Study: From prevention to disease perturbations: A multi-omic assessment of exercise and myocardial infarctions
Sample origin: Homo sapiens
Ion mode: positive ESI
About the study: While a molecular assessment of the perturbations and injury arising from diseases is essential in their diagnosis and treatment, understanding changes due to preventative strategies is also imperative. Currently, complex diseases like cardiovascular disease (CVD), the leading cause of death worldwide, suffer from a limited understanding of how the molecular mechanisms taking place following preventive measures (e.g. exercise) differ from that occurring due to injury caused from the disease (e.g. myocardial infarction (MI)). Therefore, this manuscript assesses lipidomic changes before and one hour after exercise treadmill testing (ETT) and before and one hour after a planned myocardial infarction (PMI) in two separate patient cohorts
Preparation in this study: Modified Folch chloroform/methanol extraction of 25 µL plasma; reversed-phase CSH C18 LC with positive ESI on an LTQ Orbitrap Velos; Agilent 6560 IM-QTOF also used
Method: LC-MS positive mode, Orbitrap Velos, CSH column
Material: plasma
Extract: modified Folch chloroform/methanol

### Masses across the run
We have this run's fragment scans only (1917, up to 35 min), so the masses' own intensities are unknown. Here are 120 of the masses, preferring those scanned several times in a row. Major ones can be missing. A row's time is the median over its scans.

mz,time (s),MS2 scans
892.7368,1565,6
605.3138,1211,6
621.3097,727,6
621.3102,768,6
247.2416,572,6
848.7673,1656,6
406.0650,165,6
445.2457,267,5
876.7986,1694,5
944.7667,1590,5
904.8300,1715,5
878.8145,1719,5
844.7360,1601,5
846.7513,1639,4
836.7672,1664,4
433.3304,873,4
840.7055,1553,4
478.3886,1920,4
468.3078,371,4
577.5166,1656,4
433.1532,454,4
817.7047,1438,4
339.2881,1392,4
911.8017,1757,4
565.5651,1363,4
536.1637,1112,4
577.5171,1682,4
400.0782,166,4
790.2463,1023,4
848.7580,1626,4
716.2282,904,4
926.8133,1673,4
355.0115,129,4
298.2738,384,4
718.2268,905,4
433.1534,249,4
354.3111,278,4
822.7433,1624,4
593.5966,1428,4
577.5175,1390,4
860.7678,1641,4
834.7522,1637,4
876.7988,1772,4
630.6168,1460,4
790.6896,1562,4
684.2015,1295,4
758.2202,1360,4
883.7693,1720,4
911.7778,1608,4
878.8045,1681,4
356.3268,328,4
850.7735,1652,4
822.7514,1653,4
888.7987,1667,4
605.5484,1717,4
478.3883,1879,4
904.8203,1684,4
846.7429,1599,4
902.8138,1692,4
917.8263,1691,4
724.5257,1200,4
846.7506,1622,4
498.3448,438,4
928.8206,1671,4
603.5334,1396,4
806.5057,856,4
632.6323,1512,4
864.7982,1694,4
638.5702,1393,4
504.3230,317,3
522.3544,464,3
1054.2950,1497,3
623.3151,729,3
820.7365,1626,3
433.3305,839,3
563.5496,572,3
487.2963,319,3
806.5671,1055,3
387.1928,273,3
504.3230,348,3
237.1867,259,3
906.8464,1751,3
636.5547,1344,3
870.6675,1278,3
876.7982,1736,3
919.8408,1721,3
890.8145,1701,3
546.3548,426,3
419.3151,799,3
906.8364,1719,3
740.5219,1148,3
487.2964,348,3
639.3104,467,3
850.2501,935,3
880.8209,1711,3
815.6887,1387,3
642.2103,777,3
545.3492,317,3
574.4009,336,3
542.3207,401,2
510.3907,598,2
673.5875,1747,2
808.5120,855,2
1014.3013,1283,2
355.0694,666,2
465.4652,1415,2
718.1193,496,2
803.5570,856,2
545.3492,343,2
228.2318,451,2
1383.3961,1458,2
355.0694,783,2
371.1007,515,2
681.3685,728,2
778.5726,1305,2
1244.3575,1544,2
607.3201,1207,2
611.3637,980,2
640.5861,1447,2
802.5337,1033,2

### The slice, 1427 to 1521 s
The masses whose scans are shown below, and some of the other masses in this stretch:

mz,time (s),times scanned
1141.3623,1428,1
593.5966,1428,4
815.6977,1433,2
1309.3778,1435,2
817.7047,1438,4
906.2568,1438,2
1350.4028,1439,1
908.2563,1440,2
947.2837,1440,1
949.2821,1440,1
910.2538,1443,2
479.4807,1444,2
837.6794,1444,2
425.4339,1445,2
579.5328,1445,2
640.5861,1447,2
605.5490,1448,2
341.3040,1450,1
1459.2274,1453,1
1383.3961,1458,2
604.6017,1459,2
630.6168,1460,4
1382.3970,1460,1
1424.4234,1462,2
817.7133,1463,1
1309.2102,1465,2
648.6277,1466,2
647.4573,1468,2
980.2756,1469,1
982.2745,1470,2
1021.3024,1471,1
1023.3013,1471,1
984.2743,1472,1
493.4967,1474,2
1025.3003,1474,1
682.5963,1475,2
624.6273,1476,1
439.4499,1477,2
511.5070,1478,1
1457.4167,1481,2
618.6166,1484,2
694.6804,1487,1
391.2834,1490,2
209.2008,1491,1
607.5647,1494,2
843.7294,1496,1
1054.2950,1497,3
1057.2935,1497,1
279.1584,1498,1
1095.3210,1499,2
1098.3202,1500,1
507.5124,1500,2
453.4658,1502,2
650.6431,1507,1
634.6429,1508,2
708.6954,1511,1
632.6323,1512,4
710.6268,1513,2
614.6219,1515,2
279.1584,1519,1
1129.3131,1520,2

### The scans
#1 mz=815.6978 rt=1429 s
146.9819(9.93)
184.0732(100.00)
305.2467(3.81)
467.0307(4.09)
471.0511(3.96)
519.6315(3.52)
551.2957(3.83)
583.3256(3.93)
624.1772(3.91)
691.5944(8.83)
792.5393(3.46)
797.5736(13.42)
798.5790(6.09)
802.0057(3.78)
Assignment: Tentative composition C47H96N2O6P+. A better scan would help confirm this. (p = 0.87).
Peak assignments: 184.0732 C5H15NO4P+

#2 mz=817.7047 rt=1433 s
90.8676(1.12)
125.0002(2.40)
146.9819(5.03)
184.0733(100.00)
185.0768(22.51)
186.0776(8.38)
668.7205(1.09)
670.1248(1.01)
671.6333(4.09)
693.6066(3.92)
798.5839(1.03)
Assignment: Tentative composition C47H96N2O6P+. What was isolated is the M+2 isotope of that ion. (p = 0.70)

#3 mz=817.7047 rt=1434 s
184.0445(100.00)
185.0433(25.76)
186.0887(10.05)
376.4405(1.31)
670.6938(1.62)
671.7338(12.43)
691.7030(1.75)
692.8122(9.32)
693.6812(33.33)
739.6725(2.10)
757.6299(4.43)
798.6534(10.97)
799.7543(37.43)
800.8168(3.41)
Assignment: Tentative composition C47H96N2O6P+. What was isolated is the M+2 isotope of that ion. (p = 0.65)

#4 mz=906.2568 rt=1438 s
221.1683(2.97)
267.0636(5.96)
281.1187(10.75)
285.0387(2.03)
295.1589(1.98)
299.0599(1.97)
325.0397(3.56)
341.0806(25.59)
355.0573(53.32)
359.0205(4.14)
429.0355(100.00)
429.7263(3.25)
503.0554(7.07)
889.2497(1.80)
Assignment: Reads as siloxane background ion. A better scan would help confirm this. (p = 0.93)

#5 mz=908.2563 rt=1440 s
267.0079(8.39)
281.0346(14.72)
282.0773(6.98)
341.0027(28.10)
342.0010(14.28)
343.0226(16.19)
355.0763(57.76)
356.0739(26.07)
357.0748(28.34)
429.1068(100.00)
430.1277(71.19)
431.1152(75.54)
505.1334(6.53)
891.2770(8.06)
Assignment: Reads as siloxane background ion. A better scan would help confirm this. (p = 0.93)

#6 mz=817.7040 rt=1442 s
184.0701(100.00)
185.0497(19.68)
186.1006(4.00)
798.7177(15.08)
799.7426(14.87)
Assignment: Tentative composition C47H96N2O6P+. What was isolated is the M+2 isotope of that ion.

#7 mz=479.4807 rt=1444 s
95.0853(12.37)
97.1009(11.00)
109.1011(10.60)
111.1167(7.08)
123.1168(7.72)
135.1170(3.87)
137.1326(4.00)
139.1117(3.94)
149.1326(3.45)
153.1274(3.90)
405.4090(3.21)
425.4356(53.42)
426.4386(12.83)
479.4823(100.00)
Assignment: Tentative composition C32H63O2+. (p = 0.58).
Peak assignments: 479.4823 C32H63O2+ precursor; 425.4356 C28H57O2+ (C4H6 lost); 405.4090 C28H53O+ (C4H10O lost); 153.1274 C10H17O+; 149.1326 C11H17+; 139.1117 C9H15O+; 137.1326 C10H17+; 135.1170 C10H15+; 123.1168 C9H15+; 111.1167 C8H15+; 109.1011 C8H13+; 97.1009 C7H13+; 95.0853 C7H11+

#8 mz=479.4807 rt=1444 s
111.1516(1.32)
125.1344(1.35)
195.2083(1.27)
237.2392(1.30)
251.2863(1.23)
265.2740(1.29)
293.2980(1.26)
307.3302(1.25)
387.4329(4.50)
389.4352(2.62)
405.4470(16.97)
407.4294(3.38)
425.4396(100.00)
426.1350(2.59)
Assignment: Tentative composition C32H63O2+. This ion alone may not settle the call. Much of the strong signal is not assigned to this ion.

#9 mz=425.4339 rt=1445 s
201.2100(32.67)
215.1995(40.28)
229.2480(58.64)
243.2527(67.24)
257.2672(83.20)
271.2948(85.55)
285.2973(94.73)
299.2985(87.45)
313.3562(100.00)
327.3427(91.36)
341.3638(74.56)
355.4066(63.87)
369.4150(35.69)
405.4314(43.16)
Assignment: Tentative composition C28H57O2+. Much of the strong signal is not assigned to this ion.

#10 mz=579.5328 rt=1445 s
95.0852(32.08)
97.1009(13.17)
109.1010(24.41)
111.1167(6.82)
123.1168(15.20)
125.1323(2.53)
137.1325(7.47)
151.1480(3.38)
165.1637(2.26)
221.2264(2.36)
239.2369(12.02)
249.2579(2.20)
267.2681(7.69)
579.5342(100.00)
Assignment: Tentative composition C37H71O4+.
Peak assignments: 579.5342 C37H71O4+ precursor; 267.2681 C18H35O+; 249.2579 C18H33+; 239.2369 C16H31O+; 221.2264 C16H29+; 165.1637 C12H21+; 151.1480 C11H19+; 137.1325 C10H17+; 125.1323 C9H17+; 123.1168 C9H15+; 111.1167 C8H15+; 109.1010 C8H13+; 97.1009 C7H13+; 95.0852 C7H11+

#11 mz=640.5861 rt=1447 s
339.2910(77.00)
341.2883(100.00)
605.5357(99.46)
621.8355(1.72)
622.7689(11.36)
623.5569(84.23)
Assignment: Tentative composition C39H78NO5+.

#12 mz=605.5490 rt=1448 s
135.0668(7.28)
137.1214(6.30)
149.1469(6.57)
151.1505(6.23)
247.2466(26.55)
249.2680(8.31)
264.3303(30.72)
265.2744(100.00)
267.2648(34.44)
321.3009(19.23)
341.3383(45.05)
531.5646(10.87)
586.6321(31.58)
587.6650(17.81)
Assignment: Tentative composition C39H73O4+.

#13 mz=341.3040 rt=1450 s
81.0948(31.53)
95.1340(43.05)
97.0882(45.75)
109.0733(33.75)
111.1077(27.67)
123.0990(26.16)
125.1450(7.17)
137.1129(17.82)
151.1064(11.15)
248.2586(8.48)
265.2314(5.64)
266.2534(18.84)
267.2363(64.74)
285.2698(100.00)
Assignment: Tentative composition C21H41O3+. A better scan would help confirm this. Much of the strong signal is not assigned to this ion.

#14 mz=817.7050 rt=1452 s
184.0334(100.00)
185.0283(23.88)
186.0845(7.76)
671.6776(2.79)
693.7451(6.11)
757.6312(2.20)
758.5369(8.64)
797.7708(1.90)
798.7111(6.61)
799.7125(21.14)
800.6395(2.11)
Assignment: Tentative composition C47H96N2O6P+. What was isolated is the M+2 isotope of that ion.

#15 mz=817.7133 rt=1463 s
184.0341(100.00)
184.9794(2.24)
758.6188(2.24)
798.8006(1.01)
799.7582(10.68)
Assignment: Tentative composition C47H98N2O6P+. A better scan would help confirm this. Much of the strong signal is not assigned to this ion.

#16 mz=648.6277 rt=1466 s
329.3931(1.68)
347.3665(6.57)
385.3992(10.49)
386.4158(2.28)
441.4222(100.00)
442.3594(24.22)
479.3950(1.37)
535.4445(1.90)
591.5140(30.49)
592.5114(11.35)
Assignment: The ion is C42H82NO3+. A better scan would help confirm this.

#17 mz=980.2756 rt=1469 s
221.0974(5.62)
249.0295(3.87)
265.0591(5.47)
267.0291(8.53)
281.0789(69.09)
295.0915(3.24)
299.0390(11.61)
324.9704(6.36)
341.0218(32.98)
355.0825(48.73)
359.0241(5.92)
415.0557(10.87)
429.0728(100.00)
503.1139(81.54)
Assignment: Reads as siloxane background ion. A better scan would help confirm this. (p = 0.93)

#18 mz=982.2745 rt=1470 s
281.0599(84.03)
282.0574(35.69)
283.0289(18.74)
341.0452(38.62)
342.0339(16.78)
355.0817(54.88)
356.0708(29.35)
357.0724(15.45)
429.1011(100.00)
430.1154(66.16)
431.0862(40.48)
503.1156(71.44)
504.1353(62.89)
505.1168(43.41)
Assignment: Reads as siloxane background ion. A better scan would help confirm this. (p = 0.93)

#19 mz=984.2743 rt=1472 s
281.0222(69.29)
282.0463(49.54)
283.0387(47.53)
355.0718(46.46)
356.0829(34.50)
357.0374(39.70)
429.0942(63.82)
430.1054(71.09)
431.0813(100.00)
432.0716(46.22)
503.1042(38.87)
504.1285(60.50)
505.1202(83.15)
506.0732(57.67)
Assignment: Reads as siloxane background ion. A better scan would help confirm this. (p = 0.93)

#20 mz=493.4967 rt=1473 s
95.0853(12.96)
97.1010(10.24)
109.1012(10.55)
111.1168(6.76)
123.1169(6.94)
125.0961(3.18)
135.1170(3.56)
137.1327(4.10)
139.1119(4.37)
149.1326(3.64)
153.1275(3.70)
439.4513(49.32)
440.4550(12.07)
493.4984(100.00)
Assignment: Tentative composition C33H65O2+. A better scan would help confirm this. (p = 0.71).
Peak assignments: 493.4984 C33H65O2+ precursor; 439.4513 C29H59O2+ (C4H6 lost); 153.1275 C10H17O+; 149.1326 C11H17+; 139.1119 C9H15O+; 137.1327 C10H17+; 135.1170 C10H15+; 125.0961 C8H13O+; 123.1169 C9H15+; 111.1168 C8H15+; 109.1012 C8H13+; 97.1010 C7H13+; 95.0853 C7H11+

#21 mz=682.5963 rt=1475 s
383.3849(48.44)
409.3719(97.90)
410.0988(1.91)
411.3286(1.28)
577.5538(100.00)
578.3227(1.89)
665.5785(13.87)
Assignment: Tentative composition C41H80NO6+.

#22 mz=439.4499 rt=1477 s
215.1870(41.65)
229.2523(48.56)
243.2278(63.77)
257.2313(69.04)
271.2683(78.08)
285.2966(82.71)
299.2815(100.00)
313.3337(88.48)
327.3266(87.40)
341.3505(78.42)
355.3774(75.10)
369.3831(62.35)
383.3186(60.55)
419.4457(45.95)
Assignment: Tentative composition C29H59O2+. Much of the strong signal is not assigned to this ion.

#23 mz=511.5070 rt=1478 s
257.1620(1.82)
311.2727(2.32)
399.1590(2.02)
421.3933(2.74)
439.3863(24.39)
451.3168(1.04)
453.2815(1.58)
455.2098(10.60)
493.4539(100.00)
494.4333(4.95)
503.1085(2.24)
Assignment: Tentative composition C33H67O3+. A better scan would help confirm this. Much of the strong signal is not assigned to this ion.

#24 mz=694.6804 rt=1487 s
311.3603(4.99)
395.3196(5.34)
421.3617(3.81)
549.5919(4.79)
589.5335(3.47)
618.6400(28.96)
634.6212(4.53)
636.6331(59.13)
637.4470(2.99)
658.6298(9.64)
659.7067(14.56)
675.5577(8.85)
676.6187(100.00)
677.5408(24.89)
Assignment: Reads as inorganic or metal-containing ion. (p = 0.65)

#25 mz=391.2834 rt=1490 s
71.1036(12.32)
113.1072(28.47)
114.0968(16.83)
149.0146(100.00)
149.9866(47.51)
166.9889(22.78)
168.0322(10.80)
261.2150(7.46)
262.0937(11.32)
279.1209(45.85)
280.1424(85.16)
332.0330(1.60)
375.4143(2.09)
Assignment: Tentative composition C24H39O4+. A better scan would help confirm this. Much of the strong signal is not assigned to this ion.

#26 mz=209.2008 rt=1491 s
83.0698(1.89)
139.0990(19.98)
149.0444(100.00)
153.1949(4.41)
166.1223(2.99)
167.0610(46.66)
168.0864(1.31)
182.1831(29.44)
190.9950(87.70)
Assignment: The ion is C13H25N2+. A better scan would help confirm this. Much of the strong signal is not assigned to this ion.

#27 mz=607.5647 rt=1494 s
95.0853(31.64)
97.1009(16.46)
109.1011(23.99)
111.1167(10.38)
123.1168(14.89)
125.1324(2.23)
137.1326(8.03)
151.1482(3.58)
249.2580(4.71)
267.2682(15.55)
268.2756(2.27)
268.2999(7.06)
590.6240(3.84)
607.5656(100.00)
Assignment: The ion is C39H75O4+. (p = 1.00). Class: Glycerolipids.
Peak assignments: 607.5656 C39H75O4+ precursor; 267.2682 C18H35O+; 249.2580 C18H33+; 151.1482 C11H19+; 137.1326 C10H17+; 125.1324 C9H17+; 123.1168 C9H15+; 111.1167 C8H15+; 109.1011 C8H13+; 97.1009 C7H13+; 95.0853 C7H11+

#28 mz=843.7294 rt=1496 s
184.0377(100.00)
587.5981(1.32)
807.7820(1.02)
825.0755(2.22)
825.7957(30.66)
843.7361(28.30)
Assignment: A weak lead: SM 44:1;O2, C49H99N2O6P, [M+H]+. A better scan would help confirm this. (p = 0.60).
Peak assignments: 843.7361 C49H100N2O6P+ precursor; 184.0377 C4H11NO5P+

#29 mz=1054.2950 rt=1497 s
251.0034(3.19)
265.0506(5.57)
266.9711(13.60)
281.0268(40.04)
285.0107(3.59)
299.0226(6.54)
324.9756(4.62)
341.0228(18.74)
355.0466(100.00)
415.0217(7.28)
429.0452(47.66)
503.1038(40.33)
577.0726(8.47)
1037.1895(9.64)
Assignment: Reads as siloxane background ion. A better scan would help confirm this. (p = 0.93)

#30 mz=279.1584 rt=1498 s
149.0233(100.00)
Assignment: C16H23O4+; most likely C16H22O4 as [M+H]+. No structure assigned. (p = 0.72). Class: Benzene and substituted derivatives. A better scan would help confirm this.
Peak assignments: 149.0233 C8H5O3+
Possible structures for C16H22O4 [M+H]+ (probability): 0.25 Dibutyl phthalate, CCCCOC(=O)c1ccccc1C(=O)OCCCC; 0.06 Diisobutyl phthalate, CC(C)COC(=O)c1ccccc1C(=O)OCC(C)C; 0.05 Octyl hydrogen phthalate, CCCCCCCCOC(=O)c1ccccc1C(=O)O; 0.64 none of these

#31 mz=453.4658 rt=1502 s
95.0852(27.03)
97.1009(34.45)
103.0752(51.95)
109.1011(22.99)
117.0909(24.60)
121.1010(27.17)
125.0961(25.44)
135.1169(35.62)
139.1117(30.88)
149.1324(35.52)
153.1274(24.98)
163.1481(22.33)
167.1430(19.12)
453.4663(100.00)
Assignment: [M+H]+ of C30H60O2; a weak lead is methyl nonacosanoate, CCCCCCCCCCCCCCCCCCCCCCCCCCCCC(=O)OC or something close to it. (p = 0.51). Class: Fatty Acyls.
Peak assignments: 453.4663 C30H61O2+ precursor; 167.1430 C11H19O+; 163.1481 C12H19+; 153.1274 C10H17O+; 149.1324 C11H17+; 139.1117 C9H15O+; 135.1169 C10H15+; 125.0961 C8H13O+; 121.1010 C9H13+; 117.0909 C6H13O2+; 109.1011 C8H13+; 103.0752 C5H11O2+; 97.1009 C7H13+; 95.0852 C7H11+
Possible structures for C30H60O2 [M+H]+ (probability): 0.37 methyl nonacosanoate, CCCCCCCCCCCCCCCCCCCCCCCCCCCCC(=O)OC; 0.06 ethyl octacosanoate, CCCCCCCCCCCCCCCCCCCCCCCCCCCC(=O)OCC; 0.04 Octyl docosanoate, CCCCCCCCCCCCCCCCCCCCCC(=O)OCCCCCCCC; 0.53 none of these

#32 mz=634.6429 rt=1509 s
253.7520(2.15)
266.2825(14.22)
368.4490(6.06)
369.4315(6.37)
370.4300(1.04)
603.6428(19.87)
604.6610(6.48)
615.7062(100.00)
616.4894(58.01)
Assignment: Reads as inorganic or metal-containing ion. (p = 0.80)

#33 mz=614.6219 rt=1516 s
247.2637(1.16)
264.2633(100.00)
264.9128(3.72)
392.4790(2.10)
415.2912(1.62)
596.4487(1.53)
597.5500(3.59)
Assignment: Tentative composition C42H80NO+. A better scan would help confirm this. Much of the strong signal is not assigned to this ion.

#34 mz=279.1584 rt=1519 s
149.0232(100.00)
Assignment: C16H23O4+; most likely C16H22O4 as [M+H]+. No structure assigned. (p = 0.86). Class: Benzene and substituted derivatives. A better scan would help confirm this.
Peak assignments: 149.0232 C8H5O3+
Possible structures for C16H22O4 [M+H]+ (probability): 0.29 Dibutyl phthalate, CCCCOC(=O)c1ccccc1C(=O)OCCCC; 0.04 Diisobutyl phthalate, CC(C)COC(=O)c1ccccc1C(=O)OCC(C)C; 0.04 Octyl hydrogen phthalate, CCCCCCCCOC(=O)c1ccccc1C(=O)O; 0.63 none of these

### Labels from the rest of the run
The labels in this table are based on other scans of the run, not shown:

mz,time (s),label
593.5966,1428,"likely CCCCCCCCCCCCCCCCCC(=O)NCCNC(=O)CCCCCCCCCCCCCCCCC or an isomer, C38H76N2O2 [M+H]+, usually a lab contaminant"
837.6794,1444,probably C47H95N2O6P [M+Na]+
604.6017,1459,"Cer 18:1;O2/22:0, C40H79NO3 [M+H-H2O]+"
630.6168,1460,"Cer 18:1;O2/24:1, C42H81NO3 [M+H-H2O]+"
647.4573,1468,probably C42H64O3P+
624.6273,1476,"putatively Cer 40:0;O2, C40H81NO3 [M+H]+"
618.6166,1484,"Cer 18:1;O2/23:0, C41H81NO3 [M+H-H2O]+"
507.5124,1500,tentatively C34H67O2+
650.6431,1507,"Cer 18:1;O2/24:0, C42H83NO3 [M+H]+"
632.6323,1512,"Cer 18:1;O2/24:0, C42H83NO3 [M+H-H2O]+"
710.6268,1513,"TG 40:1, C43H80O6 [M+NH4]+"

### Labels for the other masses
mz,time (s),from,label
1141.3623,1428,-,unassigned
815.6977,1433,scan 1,tentatively C47H96N2O6P+
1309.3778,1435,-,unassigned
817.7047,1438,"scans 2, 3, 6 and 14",perhaps an isotope peak of C47H96N2O6P+
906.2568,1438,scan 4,probably a siloxane background ion
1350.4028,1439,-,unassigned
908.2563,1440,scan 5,probably a siloxane background ion
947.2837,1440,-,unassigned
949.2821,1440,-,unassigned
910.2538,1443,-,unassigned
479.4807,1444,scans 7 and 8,tentatively C32H63O2+
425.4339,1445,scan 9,tentatively C28H57O2+ (the spectrum may be mixed)
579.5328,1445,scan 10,tentatively C37H71O4+
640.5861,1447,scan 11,tentatively C39H78NO5+
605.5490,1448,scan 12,tentatively C39H73O4+
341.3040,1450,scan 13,tentatively C21H41O3+ (the spectrum may be mixed)
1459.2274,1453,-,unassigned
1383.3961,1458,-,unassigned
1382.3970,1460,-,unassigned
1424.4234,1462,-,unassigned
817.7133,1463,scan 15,tentatively C47H98N2O6P+ (the spectrum may be mixed)
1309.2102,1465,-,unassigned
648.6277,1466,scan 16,probably C42H82NO3+
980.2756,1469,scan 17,probably a siloxane background ion
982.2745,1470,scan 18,probably a siloxane background ion
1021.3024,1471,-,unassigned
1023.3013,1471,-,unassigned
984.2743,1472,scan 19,probably a siloxane background ion
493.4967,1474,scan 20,tentatively C33H65O2+
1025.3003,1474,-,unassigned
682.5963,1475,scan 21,tentatively C41H80NO6+
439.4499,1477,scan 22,tentatively C29H59O2+ (the spectrum may be mixed)
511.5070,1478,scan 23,tentatively C33H67O3+ (the spectrum may be mixed)
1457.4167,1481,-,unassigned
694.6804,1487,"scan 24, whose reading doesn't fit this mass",unassigned
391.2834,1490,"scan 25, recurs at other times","tentatively C24H39O4+ (the spectrum may be mixed) (perhaps background, or a peak's tail)"
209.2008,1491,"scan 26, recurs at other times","probably C13H25N2+ (the spectrum may be mixed) (perhaps background, or a peak's tail)"
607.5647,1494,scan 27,C39H75O4+
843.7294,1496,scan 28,"tentatively SM 44:1;O2, C49H99N2O6P [M+H]+"
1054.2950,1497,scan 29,probably a siloxane background ion
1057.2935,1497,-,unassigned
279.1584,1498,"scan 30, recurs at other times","probably C16H22O4 [M+H]+ (perhaps background, or a peak's tail)"
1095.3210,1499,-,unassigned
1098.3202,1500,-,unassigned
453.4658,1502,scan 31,"tentatively methyl nonacosanoate or an isomer, C30H60O2 [M+H]+"
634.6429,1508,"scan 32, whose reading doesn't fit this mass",unassigned
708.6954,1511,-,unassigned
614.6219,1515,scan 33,tentatively C42H80NO+ (the spectrum may be mixed)
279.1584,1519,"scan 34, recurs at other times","probably C16H22O4 [M+H]+ (perhaps background, or a peak's tail)"
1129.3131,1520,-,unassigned